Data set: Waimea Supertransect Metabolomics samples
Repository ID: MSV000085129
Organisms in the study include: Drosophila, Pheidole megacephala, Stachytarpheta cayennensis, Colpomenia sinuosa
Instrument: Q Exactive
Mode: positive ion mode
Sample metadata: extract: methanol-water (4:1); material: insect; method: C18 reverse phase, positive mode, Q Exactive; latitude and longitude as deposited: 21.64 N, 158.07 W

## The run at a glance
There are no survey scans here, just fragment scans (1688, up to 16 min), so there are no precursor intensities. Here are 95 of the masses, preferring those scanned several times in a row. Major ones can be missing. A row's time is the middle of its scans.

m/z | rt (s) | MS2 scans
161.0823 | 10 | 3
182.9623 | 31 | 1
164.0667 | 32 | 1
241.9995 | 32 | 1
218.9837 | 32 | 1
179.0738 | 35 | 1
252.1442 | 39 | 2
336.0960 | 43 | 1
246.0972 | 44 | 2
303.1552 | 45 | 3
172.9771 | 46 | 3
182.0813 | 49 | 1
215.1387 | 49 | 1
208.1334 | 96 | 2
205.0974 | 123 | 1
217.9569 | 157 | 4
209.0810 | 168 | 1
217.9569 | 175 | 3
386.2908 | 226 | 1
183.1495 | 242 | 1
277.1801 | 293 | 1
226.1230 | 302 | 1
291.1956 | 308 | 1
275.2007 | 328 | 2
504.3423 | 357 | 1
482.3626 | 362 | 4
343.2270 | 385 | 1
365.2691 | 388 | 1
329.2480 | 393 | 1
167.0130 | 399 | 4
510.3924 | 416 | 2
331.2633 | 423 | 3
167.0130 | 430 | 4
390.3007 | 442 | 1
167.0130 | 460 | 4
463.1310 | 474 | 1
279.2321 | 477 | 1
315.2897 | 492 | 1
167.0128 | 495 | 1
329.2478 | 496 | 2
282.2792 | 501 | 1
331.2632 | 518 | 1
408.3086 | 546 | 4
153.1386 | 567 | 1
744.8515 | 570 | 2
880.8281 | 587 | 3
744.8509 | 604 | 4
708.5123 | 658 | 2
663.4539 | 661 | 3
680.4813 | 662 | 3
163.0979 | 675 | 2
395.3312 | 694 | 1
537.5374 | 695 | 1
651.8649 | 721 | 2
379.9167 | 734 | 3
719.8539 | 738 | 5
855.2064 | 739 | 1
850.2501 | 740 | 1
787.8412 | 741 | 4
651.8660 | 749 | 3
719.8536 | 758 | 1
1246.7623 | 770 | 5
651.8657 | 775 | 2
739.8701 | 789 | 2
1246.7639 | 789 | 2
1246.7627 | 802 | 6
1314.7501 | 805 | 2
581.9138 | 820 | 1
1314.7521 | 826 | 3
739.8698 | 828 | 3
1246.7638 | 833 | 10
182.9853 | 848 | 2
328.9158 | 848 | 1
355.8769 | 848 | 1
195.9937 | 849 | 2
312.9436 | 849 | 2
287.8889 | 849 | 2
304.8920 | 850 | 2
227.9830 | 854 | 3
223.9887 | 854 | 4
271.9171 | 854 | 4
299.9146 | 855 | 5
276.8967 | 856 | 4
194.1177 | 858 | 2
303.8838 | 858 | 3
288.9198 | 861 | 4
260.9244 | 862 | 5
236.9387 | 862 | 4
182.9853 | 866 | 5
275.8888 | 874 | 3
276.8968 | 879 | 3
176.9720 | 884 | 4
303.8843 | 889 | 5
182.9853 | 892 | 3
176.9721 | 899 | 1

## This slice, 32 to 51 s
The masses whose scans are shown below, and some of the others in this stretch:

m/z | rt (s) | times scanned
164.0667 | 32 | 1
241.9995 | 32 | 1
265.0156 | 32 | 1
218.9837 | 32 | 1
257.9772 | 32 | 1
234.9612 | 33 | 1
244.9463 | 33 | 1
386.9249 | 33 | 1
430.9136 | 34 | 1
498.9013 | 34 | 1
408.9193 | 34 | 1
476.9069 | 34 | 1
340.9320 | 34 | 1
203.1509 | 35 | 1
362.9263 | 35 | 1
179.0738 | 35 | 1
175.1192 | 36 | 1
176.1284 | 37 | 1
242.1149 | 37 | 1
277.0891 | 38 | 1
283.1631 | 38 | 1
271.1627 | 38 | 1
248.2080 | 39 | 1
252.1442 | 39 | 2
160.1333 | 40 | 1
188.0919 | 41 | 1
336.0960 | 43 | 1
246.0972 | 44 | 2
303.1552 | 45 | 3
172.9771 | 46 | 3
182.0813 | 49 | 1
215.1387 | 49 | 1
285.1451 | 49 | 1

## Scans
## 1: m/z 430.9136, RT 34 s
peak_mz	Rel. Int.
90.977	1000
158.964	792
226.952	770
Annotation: Likely salt cluster ion.

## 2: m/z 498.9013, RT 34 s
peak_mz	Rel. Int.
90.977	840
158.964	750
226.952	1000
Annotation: Likely salt cluster ion.

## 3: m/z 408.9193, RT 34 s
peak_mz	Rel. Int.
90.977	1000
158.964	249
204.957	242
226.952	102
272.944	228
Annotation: Likely inorganic or metal-containing ion.

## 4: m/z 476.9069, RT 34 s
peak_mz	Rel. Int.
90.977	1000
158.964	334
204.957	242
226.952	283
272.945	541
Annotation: Likely inorganic or metal-containing ion.

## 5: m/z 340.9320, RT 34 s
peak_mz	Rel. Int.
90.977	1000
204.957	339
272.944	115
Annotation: Likely inorganic or metal-containing ion.

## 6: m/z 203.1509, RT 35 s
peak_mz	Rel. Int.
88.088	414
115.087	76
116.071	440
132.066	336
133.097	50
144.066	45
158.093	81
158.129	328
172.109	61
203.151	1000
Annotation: [M+H]+ of C8H18N4O2; a weak lead is Symmetric dimethylarginine, CN=C(NC)NCCCC(N)C(=O)O or something close to it.
Fragment ions:
88.088 C3H10N3+
115.087 C5H11N2O+ (C3H8N2O lost)
116.071 C5H10NO2+ (C3H9N3 lost)
133.097 C5H13N2O2+ (C3H6N2 lost)
158.093 C6H12N3O2+ (C2H7N lost)
158.129 C7H16N3O+ (CH3NO lost)
172.109 C7H14N3O2+ (CH5N lost)
203.151 C8H19N4O2+ precursor
Candidates for C8H18N4O2 [M+H]+, with the chance of each:
Symmetric dimethylarginine, CN=C(NC)NCCCC(N)C(=O)O (0.50)
N,N-dimethylarginine, [H]N=C(NCCCC(N)C(=O)O)N(C)C (0.12)
other (0.38)

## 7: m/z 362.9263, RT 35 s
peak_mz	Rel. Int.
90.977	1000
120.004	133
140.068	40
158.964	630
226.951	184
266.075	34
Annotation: Likely salt cluster ion.

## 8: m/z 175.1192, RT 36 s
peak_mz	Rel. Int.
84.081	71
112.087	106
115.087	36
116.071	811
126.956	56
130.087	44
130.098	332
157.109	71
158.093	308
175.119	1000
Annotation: [M+H]+ of C6H14N4O2, probably Arginine, NC(N)=NCCCC(N)C(=O)O.
Fragment ions:
84.081 C5H10N+ (CH5N3O2 lost)
112.087 C5H10N3+ (CH5NO2 lost)
115.087 C5H11N2O+ (CH4N2O lost)
116.071 C5H10NO2+ from *CCCC(N)C(=O)O
130.098 C5H12N3O+ (CH3NO lost)
157.109 C6H13N4O+ (H2O lost)
158.093 C6H12N3O2+ (NH3 lost)
175.119 C6H15N4O2+ precursor
Candidates for C6H14N4O2 [M+H]+, with the chance of each:
Arginine, NC(N)=NCCCC(N)C(=O)O (0.88)
other (0.12)

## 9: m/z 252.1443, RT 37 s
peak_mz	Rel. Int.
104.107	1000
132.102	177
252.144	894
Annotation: Likely formula C10H22NO6 ([M]+, ion C10H22NO6+).
Fragment ions:
104.107 C5H14NO+
132.102 C6H14NO2+
252.144 C10H22NO6+ precursor
Candidates for C10H22NO6 [M]+, with the chance of each:
C[N+](C)(C)CCOC(=O)C(O)C(O)C(O)CO (in silico) (0.20)
other (0.80)

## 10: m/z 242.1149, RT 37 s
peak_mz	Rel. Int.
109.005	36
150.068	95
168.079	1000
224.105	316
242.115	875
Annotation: Mass differences fit H2O to 224.105. Formula candidates: C8H21NO5P+, score 0.88. Top candidate: [M+H]+ of C8H20NO5P. Assuming C8H21NO5P+: fragments: 224.105 C8H19NO4P+, 168.079 C5H15NO3P+. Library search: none.

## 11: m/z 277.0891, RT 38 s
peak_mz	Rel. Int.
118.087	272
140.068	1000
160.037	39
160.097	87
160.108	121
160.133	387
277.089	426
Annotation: Ion formula probably C9H18NaO8+. Another ion of the same compound would help confirm this. Much of the strong signal is not assigned to this ion.

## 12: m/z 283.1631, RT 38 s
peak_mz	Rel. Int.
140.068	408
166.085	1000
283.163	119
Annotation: Ion formula probably C12H24N2NaO4+.
Fragment ions:
140.068 C5H11NNaO2+
166.085 C7H13NNaO2+
283.163 C12H24N2NaO4+ precursor

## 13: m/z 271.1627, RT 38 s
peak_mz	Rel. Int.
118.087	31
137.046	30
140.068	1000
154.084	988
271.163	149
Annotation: Likely formula C11H24N2O4 ([M+Na]+, ion C11H24N2NaO4+). Another ion of the same compound would help confirm this.
Fragment ions:
140.068 C5H11NNaO2+
154.084 C6H13NNaO2+
271.163 C11H24N2NaO4+ precursor

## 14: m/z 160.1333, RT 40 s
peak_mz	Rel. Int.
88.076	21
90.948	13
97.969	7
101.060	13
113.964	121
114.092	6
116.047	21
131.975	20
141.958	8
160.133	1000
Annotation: Ion formula probably C8H18NO2+.

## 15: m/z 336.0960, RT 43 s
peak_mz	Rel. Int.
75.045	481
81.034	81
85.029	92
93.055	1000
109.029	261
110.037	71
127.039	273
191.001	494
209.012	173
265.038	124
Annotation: [M+NH4]+ of C9H18O10S; a weak lead is O=S(=O)(O)CC1OC(OCC(O)CO)C(O)C(O)C1O or something close to it. Class: Glycerolipids.
Fragment ions:
75.045 C3H7O2+
81.034 C5H5O+
85.029 C4H5O2+
93.055 C3H9O3+
109.029 C6H5O2+
127.039 C6H7O3+
191.001 C6H7O5S+
209.012 C6H9O6S+
265.038 C9H13O7S+

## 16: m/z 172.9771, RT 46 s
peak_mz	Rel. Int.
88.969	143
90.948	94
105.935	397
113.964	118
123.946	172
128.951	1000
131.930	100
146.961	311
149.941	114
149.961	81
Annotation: Likely inorganic or metal-containing ion.

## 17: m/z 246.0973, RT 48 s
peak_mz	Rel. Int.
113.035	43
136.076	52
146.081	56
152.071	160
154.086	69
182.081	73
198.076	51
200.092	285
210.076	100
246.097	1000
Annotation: Tentatively Mycosporine glycine, COC1=C(NCC(=O)O)CC(O)(CO)CC1=O (C10H15NO6, [M+H]+). Class: Carboxylic acids and derivatives.
Fragment ions:
136.076 C8H10NO+
146.081 C6H12NO3+
152.071 C8H10NO2+ (C2H6O4 lost)
154.086 C8H12NO2+ (C2H4O4 lost)
182.081 C9H12NO3+ (CH2O2 + H2O lost)
198.076 C9H12NO4+ (CH4O2 lost)
200.092 C9H14NO4+ (CH2O2 lost)
210.076 C10H12NO4+ (2 H2O lost)
246.097 C10H16NO6+ precursor
Candidates for C10H15NO6 [M+H]+, with the chance of each:
Mycosporine glycine, COC1=C(NCC(=O)O)CC(O)(CO)CC1=O (0.53)
other (0.47)

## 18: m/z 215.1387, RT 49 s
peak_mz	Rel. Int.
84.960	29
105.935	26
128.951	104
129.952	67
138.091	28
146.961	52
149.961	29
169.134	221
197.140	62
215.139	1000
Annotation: Ion formula probably C10H19N2O3+. A better scan would help confirm this.

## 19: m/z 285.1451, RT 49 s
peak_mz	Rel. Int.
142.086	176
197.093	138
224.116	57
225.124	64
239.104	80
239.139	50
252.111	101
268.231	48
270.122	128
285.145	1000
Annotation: [M+H]+ of C13H20N2O5, probably Palythene, CC=CNC1=C(OC)C(=NCC(=O)O)CC(O)(CO)C1.
Fragment ions:
142.086 C7H12NO2+
197.093 C9H13N2O3+ (C4H8O2 lost)
224.116 C11H16N2O3+•
225.124 C11H17N2O3+ from *N=C1CC(O)(CO)CC(NC=CC)=C1OC
239.104 C11H15N2O4+ (C2H6O lost)
239.139 C12H19N2O3+ (CH2O2 lost)
252.111 C12H16N2O4+•
270.122 C12H18N2O5+•
285.145 C13H21N2O5+ precursor
Candidates for C13H20N2O5 [M+H]+, with the chance of each:
Palythene, CC=CNC1=C(OC)C(=NCC(=O)O)CC(O)(CO)C1 (0.71)
other (0.29)

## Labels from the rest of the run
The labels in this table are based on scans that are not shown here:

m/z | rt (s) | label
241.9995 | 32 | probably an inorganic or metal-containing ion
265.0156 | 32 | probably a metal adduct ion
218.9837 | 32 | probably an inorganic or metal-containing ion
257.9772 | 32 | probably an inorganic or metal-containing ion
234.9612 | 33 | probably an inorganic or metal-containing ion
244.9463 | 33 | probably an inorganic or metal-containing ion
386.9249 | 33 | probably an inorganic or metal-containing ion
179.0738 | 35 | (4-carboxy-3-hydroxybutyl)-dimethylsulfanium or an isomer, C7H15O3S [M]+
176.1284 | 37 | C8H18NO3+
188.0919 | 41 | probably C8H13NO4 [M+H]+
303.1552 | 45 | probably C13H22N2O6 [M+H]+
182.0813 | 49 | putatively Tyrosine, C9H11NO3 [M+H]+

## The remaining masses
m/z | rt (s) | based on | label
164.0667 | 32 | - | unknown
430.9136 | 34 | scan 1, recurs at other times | probably a salt cluster ion (perhaps background, or a peak's tail)
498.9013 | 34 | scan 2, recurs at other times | probably a salt cluster ion (perhaps background, or a peak's tail)
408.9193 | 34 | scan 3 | probably an inorganic or metal-containing ion
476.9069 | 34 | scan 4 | probably an inorganic or metal-containing ion
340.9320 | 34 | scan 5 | probably an inorganic or metal-containing ion
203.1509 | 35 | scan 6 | tentatively Symmetric dimethylarginine or an isomer, C8H18N4O2 [M+H]+
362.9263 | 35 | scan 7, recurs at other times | probably a salt cluster ion (perhaps background, or a peak's tail)
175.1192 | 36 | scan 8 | likely Arginine, C6H14N4O2 [M+H]+
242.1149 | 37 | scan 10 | unknown
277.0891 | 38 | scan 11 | tentatively C9H18NaO8+ (the spectrum may be mixed)
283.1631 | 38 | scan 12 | tentatively C12H24N2NaO4+
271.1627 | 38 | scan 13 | probably C11H24N2O4 [M+Na]+
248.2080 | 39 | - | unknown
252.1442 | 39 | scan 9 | probably C10H22NO6 [M]+
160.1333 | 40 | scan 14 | tentatively C8H18NO2+
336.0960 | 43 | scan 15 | tentatively O=S(=O)(O)CC1OC(OCC(O)CO)C(O)C(O)C1O or an isomer, C9H18O10S [M+NH4]+
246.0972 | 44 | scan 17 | tentatively Mycosporine glycine, C10H15NO6 [M+H]+
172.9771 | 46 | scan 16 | probably an inorganic or metal-containing ion
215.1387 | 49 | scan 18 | tentatively C10H19N2O3+
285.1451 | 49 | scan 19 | likely Palythene, C13H20N2O5 [M+H]+